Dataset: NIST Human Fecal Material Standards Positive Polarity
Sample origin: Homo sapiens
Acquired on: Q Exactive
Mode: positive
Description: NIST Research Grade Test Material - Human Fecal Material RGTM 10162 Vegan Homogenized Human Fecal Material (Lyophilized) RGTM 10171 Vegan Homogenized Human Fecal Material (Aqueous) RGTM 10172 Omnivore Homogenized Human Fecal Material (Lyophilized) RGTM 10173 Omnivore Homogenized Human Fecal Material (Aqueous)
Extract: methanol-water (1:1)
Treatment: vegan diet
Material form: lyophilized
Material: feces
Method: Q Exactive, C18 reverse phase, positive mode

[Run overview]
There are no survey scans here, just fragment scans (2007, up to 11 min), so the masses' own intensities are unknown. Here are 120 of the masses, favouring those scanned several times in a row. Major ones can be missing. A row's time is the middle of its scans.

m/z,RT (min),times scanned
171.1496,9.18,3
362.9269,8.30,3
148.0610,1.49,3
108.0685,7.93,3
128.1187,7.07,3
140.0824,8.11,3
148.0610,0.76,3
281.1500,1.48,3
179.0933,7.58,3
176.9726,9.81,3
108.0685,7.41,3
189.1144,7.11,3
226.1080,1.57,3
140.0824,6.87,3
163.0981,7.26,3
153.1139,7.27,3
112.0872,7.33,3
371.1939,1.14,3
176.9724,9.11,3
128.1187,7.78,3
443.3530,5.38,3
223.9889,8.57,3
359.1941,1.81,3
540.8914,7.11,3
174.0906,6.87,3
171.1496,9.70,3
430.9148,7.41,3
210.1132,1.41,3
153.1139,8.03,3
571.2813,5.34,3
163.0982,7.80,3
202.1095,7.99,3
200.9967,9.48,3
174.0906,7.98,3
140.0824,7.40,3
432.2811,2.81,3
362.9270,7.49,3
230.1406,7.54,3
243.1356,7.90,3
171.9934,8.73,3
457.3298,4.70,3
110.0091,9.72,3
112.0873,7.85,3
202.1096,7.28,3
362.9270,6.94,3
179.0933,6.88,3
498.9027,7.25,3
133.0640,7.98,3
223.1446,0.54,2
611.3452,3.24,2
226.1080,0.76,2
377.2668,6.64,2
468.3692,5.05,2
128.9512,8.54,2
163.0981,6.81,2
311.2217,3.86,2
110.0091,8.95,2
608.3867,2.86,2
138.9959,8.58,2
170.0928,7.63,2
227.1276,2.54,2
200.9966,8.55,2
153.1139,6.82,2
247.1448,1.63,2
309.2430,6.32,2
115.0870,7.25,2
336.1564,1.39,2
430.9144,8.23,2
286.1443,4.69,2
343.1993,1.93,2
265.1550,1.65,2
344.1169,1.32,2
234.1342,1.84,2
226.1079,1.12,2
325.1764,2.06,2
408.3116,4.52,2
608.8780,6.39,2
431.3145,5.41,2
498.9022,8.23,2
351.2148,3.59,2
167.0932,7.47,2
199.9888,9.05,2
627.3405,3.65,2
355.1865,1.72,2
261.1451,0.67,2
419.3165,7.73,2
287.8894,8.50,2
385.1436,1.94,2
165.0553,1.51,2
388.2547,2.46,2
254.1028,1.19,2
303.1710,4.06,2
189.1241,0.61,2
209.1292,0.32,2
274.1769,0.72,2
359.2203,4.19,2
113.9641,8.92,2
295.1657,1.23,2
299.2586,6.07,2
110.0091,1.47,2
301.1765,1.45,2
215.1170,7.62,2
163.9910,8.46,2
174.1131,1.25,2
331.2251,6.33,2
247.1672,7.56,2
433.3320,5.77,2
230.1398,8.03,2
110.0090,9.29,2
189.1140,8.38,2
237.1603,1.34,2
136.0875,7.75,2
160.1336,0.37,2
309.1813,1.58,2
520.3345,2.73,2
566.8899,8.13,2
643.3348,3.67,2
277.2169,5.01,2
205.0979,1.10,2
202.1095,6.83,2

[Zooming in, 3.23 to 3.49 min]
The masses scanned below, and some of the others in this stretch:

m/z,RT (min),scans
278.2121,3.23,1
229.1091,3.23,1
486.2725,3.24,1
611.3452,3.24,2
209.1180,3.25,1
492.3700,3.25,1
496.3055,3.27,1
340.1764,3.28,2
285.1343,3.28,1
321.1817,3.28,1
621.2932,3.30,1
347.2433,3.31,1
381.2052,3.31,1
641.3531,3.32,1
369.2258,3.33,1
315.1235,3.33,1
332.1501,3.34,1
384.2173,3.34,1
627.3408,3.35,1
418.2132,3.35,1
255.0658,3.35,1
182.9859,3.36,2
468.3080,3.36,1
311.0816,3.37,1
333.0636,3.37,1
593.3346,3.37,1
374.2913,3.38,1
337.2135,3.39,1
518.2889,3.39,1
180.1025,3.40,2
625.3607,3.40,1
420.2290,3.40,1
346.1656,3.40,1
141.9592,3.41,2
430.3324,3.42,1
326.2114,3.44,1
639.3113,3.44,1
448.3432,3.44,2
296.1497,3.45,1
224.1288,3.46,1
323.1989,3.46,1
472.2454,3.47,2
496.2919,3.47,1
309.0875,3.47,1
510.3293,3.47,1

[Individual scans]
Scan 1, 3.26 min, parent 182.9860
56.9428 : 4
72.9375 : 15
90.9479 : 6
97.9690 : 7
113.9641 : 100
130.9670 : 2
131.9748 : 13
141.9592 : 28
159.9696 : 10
Reads as inorganic or metal-containing ion.

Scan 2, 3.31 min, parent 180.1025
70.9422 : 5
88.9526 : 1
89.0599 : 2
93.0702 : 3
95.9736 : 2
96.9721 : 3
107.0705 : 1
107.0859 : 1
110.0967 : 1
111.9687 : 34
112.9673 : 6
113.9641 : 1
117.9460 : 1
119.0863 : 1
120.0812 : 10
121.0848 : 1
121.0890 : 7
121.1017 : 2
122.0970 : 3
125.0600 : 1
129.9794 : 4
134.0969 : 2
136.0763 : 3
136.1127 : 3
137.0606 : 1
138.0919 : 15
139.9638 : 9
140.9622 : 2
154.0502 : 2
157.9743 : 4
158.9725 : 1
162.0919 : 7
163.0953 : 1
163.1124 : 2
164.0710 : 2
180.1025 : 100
Ion formula C10H14NO2+; adduct and structure open. Possibly formed in the source.

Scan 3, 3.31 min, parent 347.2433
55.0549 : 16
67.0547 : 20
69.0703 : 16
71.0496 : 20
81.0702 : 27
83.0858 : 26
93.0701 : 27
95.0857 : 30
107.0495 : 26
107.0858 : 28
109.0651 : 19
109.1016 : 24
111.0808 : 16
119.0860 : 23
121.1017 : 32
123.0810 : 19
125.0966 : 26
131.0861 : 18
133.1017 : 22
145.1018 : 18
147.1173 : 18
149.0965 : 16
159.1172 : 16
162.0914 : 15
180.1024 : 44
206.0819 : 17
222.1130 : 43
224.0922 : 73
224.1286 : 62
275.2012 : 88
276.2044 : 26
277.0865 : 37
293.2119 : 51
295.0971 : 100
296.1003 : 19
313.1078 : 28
C18H35O6+; most likely C18H34O6 as [M+H]+. No structure assigned.
Fragment ions: 293.2119 = C18H29O3+ (loss of 3 H2O) | 275.2012 = C18H27O2+ | 159.1172 = C12H15+ | 149.0965 = C10H13O+ | 147.1173 = C11H15+ | 145.1018 = C11H13+ | 133.1017 = C10H13+ | 131.0861 = C10H11+ | 125.0966 = C8H13O+ | 123.0810 = C8H11O+ | 121.1017 = C9H13+ | 119.0860 = C9H11+ | 111.0808 = C7H11O+ | 109.1016 = C8H13+ | 109.0651 = C7H9O+ | 107.0858 = C8H11+ | 107.0495 = C7H7O+ | 95.0857 = C7H11+ | 93.0701 = C7H9+ | 83.0858 = C6H11+ | 81.0702 = C6H9+ | 71.0496 = C4H7O+ | 69.0703 = C5H9+ | 67.0547 = C5H7+ | 55.0549 = C4H7+

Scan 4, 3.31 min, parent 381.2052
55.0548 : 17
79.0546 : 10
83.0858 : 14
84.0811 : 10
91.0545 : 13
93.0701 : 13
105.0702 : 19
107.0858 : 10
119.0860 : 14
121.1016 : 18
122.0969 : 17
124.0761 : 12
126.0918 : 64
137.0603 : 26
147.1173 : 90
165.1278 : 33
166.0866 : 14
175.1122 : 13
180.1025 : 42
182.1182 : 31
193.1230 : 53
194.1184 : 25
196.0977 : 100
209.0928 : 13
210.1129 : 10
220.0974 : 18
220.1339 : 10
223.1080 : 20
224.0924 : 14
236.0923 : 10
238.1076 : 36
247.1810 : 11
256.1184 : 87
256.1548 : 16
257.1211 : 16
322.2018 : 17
Reads as metal adduct ion.

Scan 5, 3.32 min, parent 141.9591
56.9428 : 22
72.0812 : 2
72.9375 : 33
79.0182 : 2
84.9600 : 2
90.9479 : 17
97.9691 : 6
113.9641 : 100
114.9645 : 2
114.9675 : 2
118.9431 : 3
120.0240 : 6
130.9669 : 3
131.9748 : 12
Reads as inorganic or metal-containing ion.

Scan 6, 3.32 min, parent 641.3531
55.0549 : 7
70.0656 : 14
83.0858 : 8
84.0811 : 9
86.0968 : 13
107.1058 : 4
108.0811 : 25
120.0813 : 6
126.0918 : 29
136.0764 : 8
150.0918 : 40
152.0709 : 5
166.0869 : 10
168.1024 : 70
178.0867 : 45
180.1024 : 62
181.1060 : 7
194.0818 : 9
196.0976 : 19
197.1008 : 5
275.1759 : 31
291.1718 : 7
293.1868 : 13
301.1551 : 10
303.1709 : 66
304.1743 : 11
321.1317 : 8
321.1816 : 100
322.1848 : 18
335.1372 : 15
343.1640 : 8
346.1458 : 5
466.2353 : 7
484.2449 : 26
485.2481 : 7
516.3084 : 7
Possibly a dimer of the ion at 321.1816. Small ions: 166.0869 C9H12NO2+, 150.0918 C9H12NO+, 136.0764 C8H10NO+, 126.0918 C7H12NO+, 120.0813 C8H10N+, 108.0811 C7H10N+, 86.0968 C5H12N+, 84.0811 C5H10N+, 83.0858 C6H11+, 70.0656 C4H8N+, 55.0549 C4H7+.

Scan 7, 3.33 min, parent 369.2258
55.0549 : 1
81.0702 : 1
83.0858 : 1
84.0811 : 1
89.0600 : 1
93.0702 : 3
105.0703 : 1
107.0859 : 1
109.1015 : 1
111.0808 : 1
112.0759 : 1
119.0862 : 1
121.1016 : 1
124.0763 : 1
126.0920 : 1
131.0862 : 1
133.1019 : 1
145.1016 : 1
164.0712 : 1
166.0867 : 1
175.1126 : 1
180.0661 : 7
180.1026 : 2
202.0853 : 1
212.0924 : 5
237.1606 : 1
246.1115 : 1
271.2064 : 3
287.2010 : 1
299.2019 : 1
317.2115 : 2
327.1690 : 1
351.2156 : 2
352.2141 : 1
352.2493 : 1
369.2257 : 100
Comes out with scan 3, and together they fit one molecule, C18H34O6, as [M+H]+ there and [M+Na]+ here. From this scan alone: Precursor loses H2O to 351.2156. Small ions: 145.1016 C11H13+, 133.1019 C10H13+, 131.0862 C10H11+, 126.0920 C7H12NO+, 124.0763 C7H10NO+, 121.1016 C9H13+, 119.0862 C9H11+, 112.0759 C6H10NO+, 111.0808 C7H11O+, 109.1015 C8H13+, 107.0859 C8H11+, 105.0703 C8H9+, 93.0702 C7H9+, 89.0600 C4H9O2+, 84.0811 C5H10N+, 83.0858 C6H11+, 81.0702 C6H9+, 55.0549 C4H7+.

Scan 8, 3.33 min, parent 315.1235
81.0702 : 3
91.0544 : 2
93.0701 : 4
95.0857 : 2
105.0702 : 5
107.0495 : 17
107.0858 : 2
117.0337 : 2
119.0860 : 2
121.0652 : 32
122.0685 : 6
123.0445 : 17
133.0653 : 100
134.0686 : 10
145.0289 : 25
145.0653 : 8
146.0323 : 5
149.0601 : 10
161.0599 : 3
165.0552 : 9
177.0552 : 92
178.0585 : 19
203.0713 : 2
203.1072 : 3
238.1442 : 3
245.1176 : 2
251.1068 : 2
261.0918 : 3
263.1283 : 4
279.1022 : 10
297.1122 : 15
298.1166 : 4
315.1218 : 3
Ion formula C18H19O5+; adduct and structure open.
Fragment ions: 315.1218 = C18H19O5+ precursor | 297.1122 = C18H17O4+ (loss of H2O) | 279.1022 = C18H15O3+ (loss of 2 H2O) | 177.0552 = C10H9O3+ | 165.0552 = C9H9O3+ | 149.0601 = C9H9O2+ | 145.0653 = C10H9O+ | 145.0289 = C9H5O2+ | 133.0653 = C9H9O+ | 123.0445 = C7H7O2+ | 121.0652 = C8H9O+ | 107.0495 = C7H7O+ | 105.0702 = C8H9+

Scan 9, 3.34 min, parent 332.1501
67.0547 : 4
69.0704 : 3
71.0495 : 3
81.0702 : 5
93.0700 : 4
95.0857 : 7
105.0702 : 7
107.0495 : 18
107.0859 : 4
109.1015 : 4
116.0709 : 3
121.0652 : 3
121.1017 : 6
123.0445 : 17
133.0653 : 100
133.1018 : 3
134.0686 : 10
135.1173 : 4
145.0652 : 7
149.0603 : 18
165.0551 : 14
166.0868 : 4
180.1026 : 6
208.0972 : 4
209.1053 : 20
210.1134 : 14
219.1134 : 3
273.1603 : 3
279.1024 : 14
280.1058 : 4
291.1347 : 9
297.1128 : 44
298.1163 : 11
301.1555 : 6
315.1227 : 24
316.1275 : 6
C18H22NO5+; most likely C18H18O5 as [M+NH4]+. No structure assigned. Class: Furanoid lignans.
Fragment ions: 297.1128 = C18H17O4+ (loss of H2O + NH3) | 279.1024 = C18H15O3+ (loss of 2 H2O + NH3) | 210.1134 = C11H16NO3+ | 209.1053 = C11H15NO3+• | 180.1026 = C10H14NO2+ | 165.0551 = C9H9O3+ | 149.0603 = C9H9O2+ | 145.0652 = C10H9O+ | 135.1173 = C10H15+ | 133.0653 = C9H9O+ | 123.0445 = C7H7O2+ | 121.1017 = C9H13+ | 107.0859 = C8H11+ | 107.0495 = C7H7O+ | 105.0702 = C8H9+ | 95.0857 = C7H11+ | 81.0702 = C6H9+
Possible structures for C18H18O5 [M+NH4]+ (probability): 5-Hydroxyenterolactone, O=C1OCC(Cc2cccc(O)c2)C1Cc1cc(O)cc(O)c1: 16% | 4-Hydroxyenterolactone, O=C1OCC(Cc2cccc(O)c2)C1Cc1ccc(O)c(O)c1: 9% | 2-Hydroxyenterolactone, O=C1OCC(Cc2cccc(O)c2)C1Cc1cccc(O)c1O: 4% | not listed: 71%

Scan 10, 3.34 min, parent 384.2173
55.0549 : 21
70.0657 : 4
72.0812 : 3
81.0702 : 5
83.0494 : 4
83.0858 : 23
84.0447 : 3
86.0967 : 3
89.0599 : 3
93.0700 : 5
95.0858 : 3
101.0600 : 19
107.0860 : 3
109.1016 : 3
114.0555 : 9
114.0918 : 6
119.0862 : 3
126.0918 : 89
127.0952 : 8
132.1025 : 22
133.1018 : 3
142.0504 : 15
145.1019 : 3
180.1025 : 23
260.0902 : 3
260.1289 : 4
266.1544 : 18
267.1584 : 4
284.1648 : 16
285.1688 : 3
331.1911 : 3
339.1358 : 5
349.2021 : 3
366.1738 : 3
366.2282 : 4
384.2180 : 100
Ion formula probably C23H30NO4+.
Fragment ions: 384.2180 = C23H30NO4+ precursor | 284.1648 = C18H22NO2+ | 266.1544 = C18H20NO+ | 260.1289 = C15H18NO3+ | 180.1025 = C10H14NO2+ | 142.0504 = C6H8NO3+ | 132.1025 = C6H14NO2+ | 126.0918 = C7H12NO+ | 114.0918 = C6H12NO+ | 114.0555 = C5H8NO2+ | 101.0600 = C5H9O2+ | 93.0700 = C7H9+ | 83.0858 = C6H11+ | 83.0494 = C5H7O+ | 81.0702 = C6H9+ | 70.0657 = C4H8N+ | 55.0549 = C4H7+

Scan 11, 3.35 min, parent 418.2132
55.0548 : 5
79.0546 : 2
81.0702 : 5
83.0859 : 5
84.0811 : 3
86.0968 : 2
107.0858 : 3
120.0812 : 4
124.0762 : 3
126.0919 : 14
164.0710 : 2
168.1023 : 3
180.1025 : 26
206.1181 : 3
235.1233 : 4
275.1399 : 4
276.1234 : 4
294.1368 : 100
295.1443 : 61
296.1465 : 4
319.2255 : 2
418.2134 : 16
Tentative formulas, best first: C25H28N3O3+ 0.78. The first would be C25H27N3O3 as [M+H]+. If C25H28N3O3+: peaks explained: 295.1443 C18H19N2O2+, 180.1025 C10H14NO2+, 126.0919 C7H12NO+, 120.0812 C8H10N+, 83.0859 C6H11+, 81.0702 C6H9+, 55.0548 C4H7+.

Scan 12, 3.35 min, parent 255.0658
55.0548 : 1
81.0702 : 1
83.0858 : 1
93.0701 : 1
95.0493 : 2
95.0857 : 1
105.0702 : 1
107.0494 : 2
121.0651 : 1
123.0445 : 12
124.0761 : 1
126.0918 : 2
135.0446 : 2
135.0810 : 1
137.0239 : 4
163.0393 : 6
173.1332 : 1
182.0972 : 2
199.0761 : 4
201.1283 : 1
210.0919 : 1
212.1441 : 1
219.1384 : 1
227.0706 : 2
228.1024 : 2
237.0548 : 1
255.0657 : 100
[M+H]+ of C15H10O4; a weak lead is Hispidol, O=C1C(=Cc2ccc(O)cc2)Oc2cc(O)ccc21 or something close to it.
Fragment ions: 255.0657 = C15H11O4+ precursor | 237.0548 = C15H9O3+ (loss of H2O) | 227.0706 = C14H11O3+ (loss of CO) | 199.0761 = C13H11O2+ (loss of C2O2) | 163.0393 = C9H7O3+ (loss of C6H4O) | 137.0239 = C7H5O3+ | 135.0446 = C8H7O2+ | 123.0445 = C7H7O2+ | 107.0494 = C7H7O+
Possible structures for C15H10O4 [M+H]+ (probability): Hispidol, O=C1C(=Cc2ccc(O)cc2)Oc2cc(O)ccc21: 15% | Daidzein, O=c1c(-c2ccc(O)cc2)coc2cc(O)ccc12: 3% | not listed: 82%

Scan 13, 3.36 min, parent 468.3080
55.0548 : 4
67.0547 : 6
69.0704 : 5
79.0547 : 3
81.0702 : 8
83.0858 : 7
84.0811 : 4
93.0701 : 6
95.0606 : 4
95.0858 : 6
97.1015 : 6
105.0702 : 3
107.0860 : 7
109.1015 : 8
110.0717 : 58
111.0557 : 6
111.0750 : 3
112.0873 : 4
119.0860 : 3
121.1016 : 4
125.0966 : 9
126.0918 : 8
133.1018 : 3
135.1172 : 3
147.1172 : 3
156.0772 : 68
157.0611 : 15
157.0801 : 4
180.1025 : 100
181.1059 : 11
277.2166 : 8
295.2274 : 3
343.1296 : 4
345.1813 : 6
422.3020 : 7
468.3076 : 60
Ion formula probably C24H42N3O6+.
Fragment ions: 468.3076 = C24H42N3O6+ precursor | 422.3020 = C23H40N3O4+ (loss of CH2O2) | 277.2166 = C18H29O2+ | 180.1025 = C10H14NO2+ | 157.0611 = C6H9N2O3+ | 156.0772 = C6H10N3O2+ | 126.0918 = C7H12NO+ | 125.0966 = C8H13O+ | 121.1016 = C9H13+ | 111.0557 = C5H7N2O+ | 110.0717 = C5H8N3+ | 109.1015 = C8H13+ | 107.0860 = C8H11+ | 97.1015 = C7H13+ | 95.0858 = C7H11+ | 95.0606 = C5H7N2+ | 93.0701 = C7H9+ | 83.0858 = C6H11+ | 81.0702 = C6H9+ | 69.0704 = C5H9+ | 67.0547 = C5H7+ | 55.0548 = C4H7+

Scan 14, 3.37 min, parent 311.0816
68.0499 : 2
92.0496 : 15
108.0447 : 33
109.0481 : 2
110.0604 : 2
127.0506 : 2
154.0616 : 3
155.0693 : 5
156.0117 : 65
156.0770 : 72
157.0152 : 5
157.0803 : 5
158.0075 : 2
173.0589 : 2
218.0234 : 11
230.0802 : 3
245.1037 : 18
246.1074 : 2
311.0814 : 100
Level 2: Sulfadimethoxine | C12H14N4O4S | [M+H]+ | COc1cc(NS(=O)(=O)c2ccc(N)cc2)nc(OC)n1 The isomer Sulfadoxine (COc1ncnc(NS(=O)(=O)c2ccc(N)cc2)c1OC) fits about as well. (Benzenoids / Benzene and substituted derivatives).
Fragment ions: 311.0814 = C12H15N4O4S+ precursor | 245.1037 = C12H13N4O2+ (loss of H2O2S) | 218.0234 = C6H8N3O4S+ (loss of C6H7N) | 156.0770 = C6H10N3O2+ | 156.0117 = C6H6NO2S+ | 154.0616 = C6H8N3O2+ | 127.0506 = C5H7N2O2+ | 110.0604 = C6H8NO+ | 108.0447 = C6H6NO+ | 92.0496 = C6H6N+

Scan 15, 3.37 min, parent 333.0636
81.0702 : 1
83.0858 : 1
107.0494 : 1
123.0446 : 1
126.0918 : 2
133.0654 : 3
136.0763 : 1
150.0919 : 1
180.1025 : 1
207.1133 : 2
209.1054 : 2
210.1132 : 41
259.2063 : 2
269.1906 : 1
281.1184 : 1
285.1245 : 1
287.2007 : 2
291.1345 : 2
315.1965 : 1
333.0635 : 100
Comes out with scan 14, and the two masses fit one molecule, C12H14N4O4S, as [M+H]+ there and [M+Na]+ here. The ion is then C12H14N4NaO4S+.

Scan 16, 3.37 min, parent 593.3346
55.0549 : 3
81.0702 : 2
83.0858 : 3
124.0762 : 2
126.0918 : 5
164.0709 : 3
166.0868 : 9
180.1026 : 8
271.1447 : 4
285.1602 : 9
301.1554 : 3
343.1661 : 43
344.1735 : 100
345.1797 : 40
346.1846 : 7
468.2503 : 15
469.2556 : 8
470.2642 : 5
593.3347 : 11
C33H45N4O6+; most likely C33H44N4O6 as [M+H]+. No structure assigned. Class: Tetrapyrroles and derivatives.
Fragment ions: 593.3347 = C33H45N4O6+ precursor | 468.2503 = C26H34N3O5+ | 344.1735 = C19H24N2O4+• | 343.1661 = C19H23N2O4+ | 285.1602 = C17H21N2O2+ | 271.1447 = C16H19N2O2+ | 180.1026 = C10H14NO2+ | 166.0868 = C9H12NO2+ | 126.0918 = C7H12NO+
Possible structures for C33H44N4O6 [M+H]+ (probability): CCC1=C(C)C(=O)NC1CC1=NC(=Cc2[nH]c(CC3NC(=O)C(CC)C3C)c(C)c2CCC(=O)O)C(CCC(=O)O)=C1C (in silico): 12% | CCC=C(C)C(Cc1[nH]c(C=C2N=C(CC3NC(=O)C(C)=C3CC)C(C)=C2CCC(=O)O)c(CCC(=O)O)c1C)NC=O: 4% | not listed: 84%

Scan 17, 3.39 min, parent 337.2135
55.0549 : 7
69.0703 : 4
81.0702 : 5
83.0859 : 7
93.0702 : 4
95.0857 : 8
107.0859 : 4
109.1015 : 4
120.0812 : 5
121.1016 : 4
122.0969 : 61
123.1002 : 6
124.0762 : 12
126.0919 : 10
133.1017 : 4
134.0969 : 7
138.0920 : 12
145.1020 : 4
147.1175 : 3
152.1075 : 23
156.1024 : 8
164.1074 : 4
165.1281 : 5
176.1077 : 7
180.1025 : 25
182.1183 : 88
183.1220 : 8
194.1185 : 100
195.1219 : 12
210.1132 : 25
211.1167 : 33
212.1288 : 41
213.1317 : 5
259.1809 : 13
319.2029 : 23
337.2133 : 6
C18H29N2O4+; most likely C18H28N2O4 as [M+H]+. No structure assigned. This scan alone may not settle the call.
Fragment ions: 337.2133 = C18H29N2O4+ precursor | 319.2029 = C18H27N2O3+ (loss of H2O) | 259.1809 = C16H23N2O+ (loss of C2H6O3) | 212.1288 = C11H18NO3+ | 210.1132 = C11H16NO3+ | 194.1185 = C11H16NO2+ | 182.1183 = C10H16NO2+ | 180.1025 = C10H14NO2+ | 176.1077 = C11H14NO+ | 165.1281 = C11H17O+ | 156.1024 = C8H14NO2+ | 152.1075 = C9H14NO+ | 138.0920 = C8H12NO+ | 134.0969 = C9H12N+ | 126.0919 = C7H12NO+ | 124.0762 = C7H10NO+ | 122.0969 = C8H12N+ | 121.1016 = C9H13+ | 120.0812 = C8H10N+ | 107.0859 = C8H11+ | 95.0857 = C7H11+ | 83.0859 = C6H11+ | 81.0702 = C6H9+ | 55.0549 = C4H7+

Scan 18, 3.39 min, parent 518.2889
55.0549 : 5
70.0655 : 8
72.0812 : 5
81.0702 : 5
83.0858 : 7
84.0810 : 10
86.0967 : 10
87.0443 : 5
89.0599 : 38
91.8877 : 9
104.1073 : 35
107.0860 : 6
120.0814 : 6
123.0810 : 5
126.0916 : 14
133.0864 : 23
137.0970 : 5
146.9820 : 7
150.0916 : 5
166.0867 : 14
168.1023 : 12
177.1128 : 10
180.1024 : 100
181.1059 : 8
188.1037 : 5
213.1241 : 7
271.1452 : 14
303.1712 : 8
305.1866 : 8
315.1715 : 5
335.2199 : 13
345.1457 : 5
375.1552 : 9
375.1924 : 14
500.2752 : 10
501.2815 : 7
Small ions: 150.0916 C9H12NO+, 133.0864 C6H13O3+, 126.0916 C7H12NO+, 120.0814 C8H10N+, 107.0860 C8H11+, 104.1073 C5H14NO+, 89.0599 C4H9O2+, 87.0443 C4H7O2+, 86.0967 C5H12N+, 84.0810 C5H10N+, 83.0858 C6H11+, 81.0702 C6H9+, 70.0655 C4H8N+.

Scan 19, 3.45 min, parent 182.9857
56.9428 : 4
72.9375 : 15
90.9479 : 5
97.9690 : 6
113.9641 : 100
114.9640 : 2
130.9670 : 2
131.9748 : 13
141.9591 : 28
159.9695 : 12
Reads as inorganic or metal-containing ion.

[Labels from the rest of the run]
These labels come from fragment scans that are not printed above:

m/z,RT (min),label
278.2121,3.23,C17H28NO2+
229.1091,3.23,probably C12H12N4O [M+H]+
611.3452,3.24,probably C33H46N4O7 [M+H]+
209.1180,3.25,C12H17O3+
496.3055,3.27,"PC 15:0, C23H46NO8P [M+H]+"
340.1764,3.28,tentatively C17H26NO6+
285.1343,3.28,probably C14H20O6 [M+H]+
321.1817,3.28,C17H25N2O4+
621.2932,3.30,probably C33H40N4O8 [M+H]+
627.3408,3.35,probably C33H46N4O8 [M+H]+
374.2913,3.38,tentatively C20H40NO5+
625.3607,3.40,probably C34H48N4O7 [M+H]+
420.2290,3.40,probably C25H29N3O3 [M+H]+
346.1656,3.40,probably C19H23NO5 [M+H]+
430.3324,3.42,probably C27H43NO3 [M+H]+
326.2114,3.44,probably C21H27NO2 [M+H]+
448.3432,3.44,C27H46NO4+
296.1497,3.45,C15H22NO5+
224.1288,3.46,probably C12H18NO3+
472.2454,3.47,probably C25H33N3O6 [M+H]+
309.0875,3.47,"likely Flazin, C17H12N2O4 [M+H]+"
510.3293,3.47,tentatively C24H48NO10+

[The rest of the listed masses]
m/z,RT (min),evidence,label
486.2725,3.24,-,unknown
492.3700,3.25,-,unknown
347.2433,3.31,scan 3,probably C18H34O6 [M+H]+
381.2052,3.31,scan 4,probably a metal adduct ion
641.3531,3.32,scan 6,unknown
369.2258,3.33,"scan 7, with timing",probably [M+Na]+ of the molecule that gives 347.2433 (C18H34O6)
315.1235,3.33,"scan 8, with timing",probably [M+H]+ of the molecule that gives 332.1501 (C18H18O5)
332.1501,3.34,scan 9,probably C18H18O5 [M+NH4]+
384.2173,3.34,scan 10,tentatively C23H30NO4+
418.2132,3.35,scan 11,unknown
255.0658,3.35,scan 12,"tentatively Hispidol or an isomer, C15H10O4 [M+H]+"
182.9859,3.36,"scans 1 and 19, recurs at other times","probably an inorganic or metal-containing ion (perhaps background, or a peak's tail)"
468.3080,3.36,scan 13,tentatively C24H42N3O6+
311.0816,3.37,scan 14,"putatively Sulfadimethoxine or an isomer, C12H14N4O4S [M+H]+, often an added standard"
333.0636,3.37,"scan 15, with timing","probably [M+Na]+ of the molecule that gives 311.0816 (putatively Sulfadimethoxine or an isomer), often an added standard"
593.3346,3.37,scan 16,probably C33H44N4O6 [M+H]+
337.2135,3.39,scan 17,probably C18H28N2O4 [M+H]+
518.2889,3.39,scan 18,unknown
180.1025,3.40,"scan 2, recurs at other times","probably C10H14NO2+ (perhaps background, or a peak's tail)"
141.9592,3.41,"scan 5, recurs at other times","probably an inorganic or metal-containing ion (perhaps background, or a peak's tail)"
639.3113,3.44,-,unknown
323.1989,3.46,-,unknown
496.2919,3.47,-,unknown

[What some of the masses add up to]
- At 3.31 min, 2 masses probably come from one molecule, C18H34O6: 347.2433 [M+H]+ and 369.2258 [M+Na]+.
- At 3.34 min, 2 masses probably come from one molecule, C18H18O5: 332.1501 [M+NH4]+ and 315.1235 [M+H]+.
- At 3.37 min, 2 masses probably come from one molecule, putatively Sulfadimethoxine or an isomer (C12H14N4O4S), often an added standard: 311.0816 [M+H]+ and 333.0636 [M+Na]+.